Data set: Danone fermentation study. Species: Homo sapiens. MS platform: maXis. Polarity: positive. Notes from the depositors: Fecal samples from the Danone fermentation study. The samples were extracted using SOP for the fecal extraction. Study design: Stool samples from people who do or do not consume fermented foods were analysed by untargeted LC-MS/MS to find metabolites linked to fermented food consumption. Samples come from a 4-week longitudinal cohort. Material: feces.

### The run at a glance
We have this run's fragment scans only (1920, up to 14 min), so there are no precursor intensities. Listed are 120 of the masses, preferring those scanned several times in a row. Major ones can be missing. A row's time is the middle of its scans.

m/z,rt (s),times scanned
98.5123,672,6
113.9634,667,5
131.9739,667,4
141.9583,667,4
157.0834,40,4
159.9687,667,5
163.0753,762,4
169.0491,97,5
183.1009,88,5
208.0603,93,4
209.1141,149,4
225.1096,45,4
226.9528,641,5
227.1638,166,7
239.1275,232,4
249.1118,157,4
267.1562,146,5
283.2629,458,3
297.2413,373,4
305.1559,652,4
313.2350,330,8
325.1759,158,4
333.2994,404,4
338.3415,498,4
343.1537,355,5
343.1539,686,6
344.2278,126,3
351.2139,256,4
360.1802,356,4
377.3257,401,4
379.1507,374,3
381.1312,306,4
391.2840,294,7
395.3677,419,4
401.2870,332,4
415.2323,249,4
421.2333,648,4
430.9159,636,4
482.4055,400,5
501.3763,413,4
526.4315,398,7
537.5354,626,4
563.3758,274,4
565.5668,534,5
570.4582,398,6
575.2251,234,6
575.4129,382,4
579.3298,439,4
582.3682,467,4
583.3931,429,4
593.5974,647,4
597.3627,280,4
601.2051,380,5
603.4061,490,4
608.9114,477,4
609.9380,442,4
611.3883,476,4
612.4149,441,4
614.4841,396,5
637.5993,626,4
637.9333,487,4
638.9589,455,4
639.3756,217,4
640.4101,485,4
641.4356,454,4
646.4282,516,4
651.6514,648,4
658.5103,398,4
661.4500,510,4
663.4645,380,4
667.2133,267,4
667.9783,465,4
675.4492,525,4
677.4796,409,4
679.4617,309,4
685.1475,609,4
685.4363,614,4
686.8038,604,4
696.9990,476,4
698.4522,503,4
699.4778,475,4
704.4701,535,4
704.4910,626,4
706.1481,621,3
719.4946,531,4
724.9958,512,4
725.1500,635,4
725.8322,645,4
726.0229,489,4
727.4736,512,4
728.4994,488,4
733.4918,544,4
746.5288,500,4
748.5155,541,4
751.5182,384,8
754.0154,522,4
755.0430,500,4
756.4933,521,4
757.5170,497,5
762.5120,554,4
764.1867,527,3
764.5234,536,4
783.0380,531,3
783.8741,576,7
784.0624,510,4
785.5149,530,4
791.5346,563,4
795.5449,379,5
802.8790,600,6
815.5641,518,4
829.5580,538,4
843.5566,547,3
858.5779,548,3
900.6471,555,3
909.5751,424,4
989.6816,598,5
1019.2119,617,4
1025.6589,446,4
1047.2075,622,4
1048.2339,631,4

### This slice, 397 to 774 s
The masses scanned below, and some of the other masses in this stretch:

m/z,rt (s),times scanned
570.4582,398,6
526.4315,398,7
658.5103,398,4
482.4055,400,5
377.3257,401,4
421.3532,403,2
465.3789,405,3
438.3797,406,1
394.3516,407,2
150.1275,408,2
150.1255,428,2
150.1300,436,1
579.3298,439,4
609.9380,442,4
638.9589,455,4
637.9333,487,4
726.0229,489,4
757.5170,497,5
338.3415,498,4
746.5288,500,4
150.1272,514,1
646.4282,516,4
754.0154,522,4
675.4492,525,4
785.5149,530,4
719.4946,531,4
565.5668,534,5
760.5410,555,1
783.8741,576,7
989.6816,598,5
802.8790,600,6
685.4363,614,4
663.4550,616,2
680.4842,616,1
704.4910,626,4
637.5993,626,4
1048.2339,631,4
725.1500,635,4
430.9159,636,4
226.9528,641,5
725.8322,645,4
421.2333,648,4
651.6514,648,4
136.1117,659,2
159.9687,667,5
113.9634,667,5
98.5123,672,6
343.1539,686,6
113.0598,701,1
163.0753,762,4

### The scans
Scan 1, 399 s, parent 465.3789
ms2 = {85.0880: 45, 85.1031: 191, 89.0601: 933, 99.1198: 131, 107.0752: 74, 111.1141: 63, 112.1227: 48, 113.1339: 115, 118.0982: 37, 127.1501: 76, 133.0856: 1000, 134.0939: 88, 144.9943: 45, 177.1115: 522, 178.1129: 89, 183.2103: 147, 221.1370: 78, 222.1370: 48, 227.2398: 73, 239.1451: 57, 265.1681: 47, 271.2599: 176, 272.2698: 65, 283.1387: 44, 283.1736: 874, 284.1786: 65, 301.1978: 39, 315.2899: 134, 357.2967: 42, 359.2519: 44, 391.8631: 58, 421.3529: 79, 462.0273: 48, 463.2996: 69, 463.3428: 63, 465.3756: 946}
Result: Ion C25H53O7+, likely [M+H]+ of C25H52O7; structure open. Estimated probability 0.97.
Ranked candidates for C25H52O7 [M+H]+:
- CCCCCCCCCCCCCOCCOCCOCCOCCOCCOCCO 34%
- CC(C)CCCCCCCCCCOCCOCCOCCOCCOCCOCCO 13%
- something else 53%
Assigned peaks:
- 183.2103 C13H27+
- 283.1736 C12H27O7+ (loss of C13H26)
- 315.2899 C19H39O3+ (loss of C6H14O4)
- 421.3529 C23H49O6+ (loss of C2H4O)
- 465.3756 C25H53O7+ (precursor)

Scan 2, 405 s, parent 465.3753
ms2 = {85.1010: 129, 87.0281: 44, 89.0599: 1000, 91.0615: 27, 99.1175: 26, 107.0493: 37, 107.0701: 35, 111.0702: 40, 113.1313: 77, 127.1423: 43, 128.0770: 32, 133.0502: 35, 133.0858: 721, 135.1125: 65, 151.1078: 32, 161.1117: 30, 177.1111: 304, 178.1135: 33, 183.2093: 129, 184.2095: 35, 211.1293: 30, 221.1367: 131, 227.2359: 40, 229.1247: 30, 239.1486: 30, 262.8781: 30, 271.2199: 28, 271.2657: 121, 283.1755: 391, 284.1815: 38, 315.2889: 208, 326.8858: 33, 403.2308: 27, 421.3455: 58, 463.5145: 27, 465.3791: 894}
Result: Ion C25H53O7+, likely [M+H]+ of C25H52O7; structure open. Estimated probability 0.95.
Ranked candidates for C25H52O7 [M+H]+:
- CCCCCCCCCCCCCOCCOCCOCCOCCOCCOCCO 34%
- CC(C)CCCCCCCCCCOCCOCCOCCOCCOCCOCCO 13%
- something else 53%
Assigned peaks:
- 85.1010 C6H13+
- 227.2359 C15H31O+
- 283.1755 C12H27O7+ (loss of C13H26)
- 315.2889 C19H39O3+ (loss of C6H14O4)
- 465.3791 C25H53O7+ (precursor)

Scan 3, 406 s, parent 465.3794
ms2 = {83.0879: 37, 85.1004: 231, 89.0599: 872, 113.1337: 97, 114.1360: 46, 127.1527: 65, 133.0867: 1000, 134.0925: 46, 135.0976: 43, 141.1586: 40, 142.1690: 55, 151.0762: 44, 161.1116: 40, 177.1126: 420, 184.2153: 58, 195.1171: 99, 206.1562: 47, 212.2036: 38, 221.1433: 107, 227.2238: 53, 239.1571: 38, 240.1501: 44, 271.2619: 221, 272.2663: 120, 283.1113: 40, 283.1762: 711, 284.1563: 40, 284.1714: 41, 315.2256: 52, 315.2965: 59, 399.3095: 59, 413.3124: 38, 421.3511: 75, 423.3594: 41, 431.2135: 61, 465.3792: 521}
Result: Ion C25H53O7+, likely [M+H]+ of C25H52O7; structure open. Estimated probability 0.95.
Ranked candidates for C25H52O7 [M+H]+:
- CCCCCCCCCCCCCOCCOCCOCCOCCOCCOCCO 34%
- CC(C)CCCCCCCCCCOCCOCCOCCOCCOCCOCCO 13%
- something else 53%
Assigned peaks:
- 85.1004 C6H13+
- 271.2619 C17H35O2+ (loss of C8H18O5)
- 283.1762 C12H27O7+ (loss of C13H26)
- 399.3095 C23H43O5+
- 421.3511 C23H49O6+ (loss of C2H4O)
- 465.3792 C25H53O7+ (precursor)

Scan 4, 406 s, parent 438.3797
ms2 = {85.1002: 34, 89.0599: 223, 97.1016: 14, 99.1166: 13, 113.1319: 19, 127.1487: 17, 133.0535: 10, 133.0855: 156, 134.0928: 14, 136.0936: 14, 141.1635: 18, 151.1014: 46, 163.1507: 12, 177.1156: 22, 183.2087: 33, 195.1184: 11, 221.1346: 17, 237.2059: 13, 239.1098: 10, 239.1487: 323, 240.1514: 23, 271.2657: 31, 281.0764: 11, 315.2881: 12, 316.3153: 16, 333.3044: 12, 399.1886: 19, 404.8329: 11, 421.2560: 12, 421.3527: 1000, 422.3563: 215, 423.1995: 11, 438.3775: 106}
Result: Ion C23H52NO6+, likely [M+NH4]+ of C23H48O6; structure open. Estimated probability 0.97. Likely class: Organooxygen compounds.
Ranked candidates for C23H48O6 [M+NH4]+:
- 2-[2-[2-[2-(2-tridecoxyethoxy)ethoxy]ethoxy]ethoxy]ethanol, CCCCCCCCCCCCCOCCOCCOCCOCCOCCO 37%
- CCCCCCCCCCC(C)COCCOCCOCCOCCOCCO (in silico) 3%
- something else 60%
Assigned peaks:
- 239.1487 C10H23O6+ (loss of C13H29N)
- 421.3527 C23H49O6+ (loss of NH3)
- 438.3775 C23H52NO6+ (precursor)

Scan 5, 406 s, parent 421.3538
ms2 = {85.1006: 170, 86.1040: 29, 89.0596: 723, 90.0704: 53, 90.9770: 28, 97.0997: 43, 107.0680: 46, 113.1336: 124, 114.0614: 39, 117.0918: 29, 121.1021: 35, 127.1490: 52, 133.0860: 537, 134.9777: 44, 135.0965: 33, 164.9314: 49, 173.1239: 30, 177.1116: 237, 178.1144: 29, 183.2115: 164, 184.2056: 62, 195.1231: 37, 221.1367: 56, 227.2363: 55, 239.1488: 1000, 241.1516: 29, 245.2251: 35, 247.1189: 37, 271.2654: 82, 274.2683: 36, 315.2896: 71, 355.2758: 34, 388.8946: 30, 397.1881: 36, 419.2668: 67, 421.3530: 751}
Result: Appears at about the same time as scan 4, and together they fit one molecule, C23H48O6, as [M+NH4]+ there and [M+H]+ here. The ion is then C23H49O6+.
Assigned peaks:
- 85.1006 C6H13+
- 117.0918 C6H13O2+
- 183.2115 C13H27+
- 195.1231 C8H19O5+
- 239.1488 C10H23O6+ (loss of C13H26)
- 421.3530 C23H49O6+ (precursor)

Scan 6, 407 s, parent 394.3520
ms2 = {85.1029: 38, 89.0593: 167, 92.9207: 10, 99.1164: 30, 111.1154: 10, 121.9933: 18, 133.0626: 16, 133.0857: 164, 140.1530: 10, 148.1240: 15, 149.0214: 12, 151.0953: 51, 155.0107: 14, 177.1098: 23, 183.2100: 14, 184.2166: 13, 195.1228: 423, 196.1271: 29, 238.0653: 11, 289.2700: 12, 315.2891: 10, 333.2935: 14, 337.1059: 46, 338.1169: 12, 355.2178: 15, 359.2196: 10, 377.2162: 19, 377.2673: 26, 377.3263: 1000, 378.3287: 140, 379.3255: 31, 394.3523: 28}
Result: Ion C21H48NO5+, likely [M+NH4]+ of C21H44O5; structure open. Estimated probability 0.91.
Ranked candidates for C21H44O5 [M+NH4]+:
- 2-[2-[2-(2-tridecoxyethoxy)ethoxy]ethoxy]ethanol, CCCCCCCCCCCCCOCCOCCOCCOCCO 26%
- 2-[2-[2-[2-(11-methyldodecoxy)ethoxy]ethoxy]ethoxy]ethanol, CC(C)CCCCCCCCCCOCCOCCOCCOCCO 3%
- something else 71%
Assigned peaks:
- 151.0953 C6H15O4+
- 195.1228 C8H19O5+ (loss of C13H29N)
- 377.3263 C21H45O5+ (loss of NH3)
- 394.3523 C21H48NO5+ (precursor)

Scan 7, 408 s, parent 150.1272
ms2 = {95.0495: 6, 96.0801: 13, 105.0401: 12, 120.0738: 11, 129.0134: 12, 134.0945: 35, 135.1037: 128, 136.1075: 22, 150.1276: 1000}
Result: Best ion formula, uncertain: C10H16N+. This scan alone may not settle the call. Estimated probability 0.86.
Assigned peaks:
- 96.0801 C6H10N+ (loss of C4H6)
- 135.1037 C9H13N+•
- 150.1276 C10H16N+ (precursor)

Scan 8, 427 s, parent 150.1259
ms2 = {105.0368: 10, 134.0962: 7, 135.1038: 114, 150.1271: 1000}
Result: Ion formula C10H16N+; adduct and structure open. Estimated probability 0.91.
Assigned peaks:
- 134.0962 C9H12N+ (loss of CH4)
- 135.1038 C9H13N+•
- 150.1271 C10H16N+ (precursor)

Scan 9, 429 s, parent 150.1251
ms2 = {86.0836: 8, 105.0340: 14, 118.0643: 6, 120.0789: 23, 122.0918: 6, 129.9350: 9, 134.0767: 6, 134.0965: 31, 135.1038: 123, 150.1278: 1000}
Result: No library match. No confident formula.

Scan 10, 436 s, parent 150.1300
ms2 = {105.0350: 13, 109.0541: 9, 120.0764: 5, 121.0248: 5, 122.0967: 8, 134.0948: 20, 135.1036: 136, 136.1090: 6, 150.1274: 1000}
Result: Ion formula C10H16N+; adduct and structure open. Estimated probability 0.90.
Assigned peaks:
- 122.0967 C8H12N+ (loss of C2H4)
- 135.1036 C9H13N+•
- 150.1274 C10H16N+ (precursor)

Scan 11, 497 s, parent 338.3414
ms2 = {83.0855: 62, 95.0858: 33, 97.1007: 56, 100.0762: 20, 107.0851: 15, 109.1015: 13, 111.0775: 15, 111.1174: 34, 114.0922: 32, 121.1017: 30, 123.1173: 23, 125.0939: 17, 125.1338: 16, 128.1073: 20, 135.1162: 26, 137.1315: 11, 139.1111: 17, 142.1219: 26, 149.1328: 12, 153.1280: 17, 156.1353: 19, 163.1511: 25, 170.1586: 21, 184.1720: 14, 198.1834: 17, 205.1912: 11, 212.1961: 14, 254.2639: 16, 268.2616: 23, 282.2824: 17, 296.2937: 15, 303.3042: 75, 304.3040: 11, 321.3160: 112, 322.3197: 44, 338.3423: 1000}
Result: Ion C22H44NO+, likely [M+H]+ of C22H43NO; structure open. Estimated probability 0.96. Likely class: Fatty Acyls.
Assigned peaks:
- 83.0855 C6H11+
- 95.0858 C7H11+
- 97.1007 C7H13+
- 100.0762 C5H10NO+
- 107.0851 C8H11+
- 109.1015 C8H13+
- 111.1174 C8H15+
- 121.1017 C9H13+
- 123.1173 C9H15+
- 128.1073 C7H14NO+
- 135.1162 C10H15+
- 137.1315 C10H17+
- 139.1111 C9H15O+ (loss of C13H29N)
- 142.1219 C8H16NO+ (loss of C14H28)
- 149.1328 C11H17+
- 153.1280 C10H17O+ (loss of C12H27N)
- 268.2616 C17H34NO+ (loss of C5H10)
- 296.2937 C19H38NO+ (loss of C3H6)
- 303.3042 C22H39+ (loss of H2O + NH3)
- 321.3160 C22H41O+ (loss of NH3)
- 338.3423 C22H44NO+ (precursor)

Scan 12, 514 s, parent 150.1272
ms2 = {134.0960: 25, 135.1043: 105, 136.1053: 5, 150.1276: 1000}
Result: Ion formula C10H16N+; adduct and structure open. Estimated probability 0.96.
Assigned peaks:
- 134.0960 C9H12N+ (loss of CH4)
- 135.1043 C9H13N+•
- 150.1276 C10H16N+ (precursor)

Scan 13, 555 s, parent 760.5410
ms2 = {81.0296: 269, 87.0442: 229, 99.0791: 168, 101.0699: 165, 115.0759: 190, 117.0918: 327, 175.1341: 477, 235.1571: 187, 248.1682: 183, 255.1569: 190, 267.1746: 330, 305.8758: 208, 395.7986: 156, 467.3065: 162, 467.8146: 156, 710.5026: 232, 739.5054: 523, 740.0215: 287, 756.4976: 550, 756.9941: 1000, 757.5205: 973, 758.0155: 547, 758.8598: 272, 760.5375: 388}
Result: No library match. No confident formula. Fragments with one fitting formula: 115.0759 C6H11O2+, 101.0699 C4H9N2O+, 87.0442 C4H7O2+.

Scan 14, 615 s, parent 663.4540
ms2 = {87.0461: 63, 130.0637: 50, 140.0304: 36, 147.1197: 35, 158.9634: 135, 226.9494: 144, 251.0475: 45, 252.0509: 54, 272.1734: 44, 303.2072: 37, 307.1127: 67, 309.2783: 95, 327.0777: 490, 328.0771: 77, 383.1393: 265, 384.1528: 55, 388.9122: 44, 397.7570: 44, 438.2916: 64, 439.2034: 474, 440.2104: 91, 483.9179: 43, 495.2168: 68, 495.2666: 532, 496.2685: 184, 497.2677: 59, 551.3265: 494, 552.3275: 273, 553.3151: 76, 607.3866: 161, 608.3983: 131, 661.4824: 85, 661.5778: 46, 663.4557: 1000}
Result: Level 3: C42H63O4P | [M+H]+ | Tris(2,4-di-tert-butylphenyl)phosphate or isomer | CC(C)(C)c1ccc(OP(=O)(Oc2ccc(C(C)(C)C)cc2C(C)(C)C)Oc2ccc(C(C)(C)C)cc2C(C)(C)C)c(C(C)(C)C)c1.
Assigned peaks:
- 327.0777 C18H16O4P+
- 383.1393 C22H24O4P+
- 439.2034 C26H32O4P+
- 440.2104 C26H33O4P+•
- 495.2666 C30H40O4P+ (loss of C12H24)
- 551.3265 C34H48O4P+ (loss of C8H16)
- 608.3983 C38H57O4P+•
- 663.4557 C42H64O4P+ (precursor)

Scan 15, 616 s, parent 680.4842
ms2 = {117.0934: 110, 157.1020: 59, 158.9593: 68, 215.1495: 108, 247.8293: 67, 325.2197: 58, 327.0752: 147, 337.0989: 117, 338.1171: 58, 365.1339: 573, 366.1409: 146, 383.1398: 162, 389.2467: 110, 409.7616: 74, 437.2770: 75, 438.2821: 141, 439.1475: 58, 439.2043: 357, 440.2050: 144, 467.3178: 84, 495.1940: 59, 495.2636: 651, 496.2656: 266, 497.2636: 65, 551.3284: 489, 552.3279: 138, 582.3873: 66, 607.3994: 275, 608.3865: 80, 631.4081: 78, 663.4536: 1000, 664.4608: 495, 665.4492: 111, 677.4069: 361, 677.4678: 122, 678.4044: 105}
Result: Comes out with scan 14, and the two masses fit one molecule, C42H63O4P, as [M+H]+ there and [M+NH4]+ here. Likely Tris(2,4-di-tert-butylphenyl)phosphate, CC(C)(C)c1ccc(OP(=O)(Oc2ccc(C(C)(C)C)cc2C(C)(C)C)Oc2ccc(C(C)(C)C)cc2C(C)(C)C)c(C(C)(C)C)c1 (C42H63O4P, [M+NH4]+). Estimated probability 0.76.
Ranked candidates for C42H63O4P [M+NH4]+:
- Tris(2,4-di-tert-butylphenyl)phosphate, CC(C)(C)c1ccc(OP(=O)(Oc2ccc(C(C)(C)C)cc2C(C)(C)C)Oc2ccc(C(C)(C)C)cc2C(C)(C)C)c(C(C)(C)C)c1 76%
- something else 24%
Assigned peaks:
- 383.1398 C22H24O4P+
- 439.2043 C26H32O4P+
- 495.2636 C30H40O4P+ (loss of C12H27N)
- 551.3284 C34H48O4P+ (loss of C8H19N)
- 608.3865 C37H55NO4P+ (loss of C5H12)
- 663.4536 C42H64O4P+ (loss of NH3)
- 664.4608 C42H65O4P+•

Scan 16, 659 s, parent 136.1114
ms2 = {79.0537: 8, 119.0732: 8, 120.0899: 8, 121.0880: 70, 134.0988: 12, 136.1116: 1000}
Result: Ion formula C9H14N+; adduct and structure open. Estimated probability 0.98.
Assigned peaks:
- 79.0537 C6H7+ (loss of C3H7N)
- 121.0880 C8H11N+•
- 136.1116 C9H14N+ (precursor)

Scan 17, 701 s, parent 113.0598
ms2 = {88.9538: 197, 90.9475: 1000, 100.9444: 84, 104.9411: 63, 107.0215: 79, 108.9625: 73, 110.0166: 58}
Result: Ion C6H9O2+, likely [M+H]+ of C6H8O2; structure open. Much of the strong signal is not assigned to this ion.

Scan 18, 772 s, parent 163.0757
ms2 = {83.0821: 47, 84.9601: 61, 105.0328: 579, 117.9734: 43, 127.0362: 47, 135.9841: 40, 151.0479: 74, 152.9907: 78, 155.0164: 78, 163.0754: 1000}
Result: Ion C10H11O2+, likely [M+H]+ of C10H10O2; structure open. Estimated probability 0.93.
Assigned peaks:
- 105.0328 C7H5O+ (loss of C3H6O)
- 163.0754 C10H11O2+ (precursor)

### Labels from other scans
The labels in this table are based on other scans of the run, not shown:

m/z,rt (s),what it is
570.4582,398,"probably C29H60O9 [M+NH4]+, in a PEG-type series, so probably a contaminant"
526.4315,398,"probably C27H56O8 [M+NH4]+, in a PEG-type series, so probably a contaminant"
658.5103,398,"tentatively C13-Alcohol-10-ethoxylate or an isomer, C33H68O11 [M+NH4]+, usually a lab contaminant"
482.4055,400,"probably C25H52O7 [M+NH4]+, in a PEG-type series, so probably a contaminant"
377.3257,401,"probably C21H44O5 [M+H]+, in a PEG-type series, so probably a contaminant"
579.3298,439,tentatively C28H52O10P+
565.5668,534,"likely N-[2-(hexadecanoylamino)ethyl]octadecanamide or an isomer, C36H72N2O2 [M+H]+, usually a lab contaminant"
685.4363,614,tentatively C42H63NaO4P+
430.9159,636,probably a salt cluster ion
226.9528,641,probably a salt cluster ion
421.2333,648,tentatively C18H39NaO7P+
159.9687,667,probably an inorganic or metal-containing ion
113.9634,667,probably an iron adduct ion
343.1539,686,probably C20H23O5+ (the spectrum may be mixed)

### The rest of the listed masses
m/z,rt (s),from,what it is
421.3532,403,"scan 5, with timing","probably [M+H]+ of the molecule that gives 438.3797 (C23H48O6), in a PEG-type series, so probably a contaminant"
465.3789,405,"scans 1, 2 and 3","probably C25H52O7 [M+H]+, in a PEG-type series, so probably a contaminant"
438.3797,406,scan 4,"probably C23H48O6 [M+NH4]+, in a PEG-type series, so probably a contaminant"
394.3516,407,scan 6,probably C21H44O5 [M+NH4]+
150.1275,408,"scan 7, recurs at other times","tentatively C10H16N+ (perhaps background, or a peak's tail)"
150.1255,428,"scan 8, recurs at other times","C10H16N+ (perhaps background, or a peak's tail)"
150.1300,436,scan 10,C10H16N+
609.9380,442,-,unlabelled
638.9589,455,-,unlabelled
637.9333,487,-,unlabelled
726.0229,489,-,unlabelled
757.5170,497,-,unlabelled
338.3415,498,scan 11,probably C22H43NO [M+H]+
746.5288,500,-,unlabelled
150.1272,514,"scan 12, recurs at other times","C10H16N+ (perhaps background, or a peak's tail)"
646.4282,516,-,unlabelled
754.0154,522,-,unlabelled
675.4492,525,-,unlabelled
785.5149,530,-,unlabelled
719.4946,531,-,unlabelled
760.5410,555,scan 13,unlabelled
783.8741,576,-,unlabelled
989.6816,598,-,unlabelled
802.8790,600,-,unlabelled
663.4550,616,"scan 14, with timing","probably [M+H]+ of the molecule that gives 680.4842 (likely Tris(2,4-di-tert-butylphenyl)phosphate), usually a lab contaminant"
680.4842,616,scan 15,"likely Tris(2,4-di-tert-butylphenyl)phosphate, C42H63O4P [M+NH4]+, usually a lab contaminant"
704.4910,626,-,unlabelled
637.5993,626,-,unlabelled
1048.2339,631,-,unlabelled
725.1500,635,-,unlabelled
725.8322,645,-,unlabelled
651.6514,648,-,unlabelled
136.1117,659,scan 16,C9H14N+
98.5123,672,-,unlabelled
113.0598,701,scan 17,probably C6H8O2 [M+H]+ (the spectrum may be mixed)
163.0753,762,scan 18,probably C10H10O2 [M+H]+

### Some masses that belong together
- At 406 s, 2 masses probably come from one molecule, C23H48O6, in a PEG-type series, so probably a contaminant: 438.3797 [M+NH4]+ and 421.3532 [M+H]+.
- At 616 s, 2 masses probably come from one molecule, likely Tris(2,4-di-tert-butylphenyl)phosphate (C42H63O4P), usually a lab contaminant: 680.4842 [M+NH4]+ and 663.4550 [M+H]+.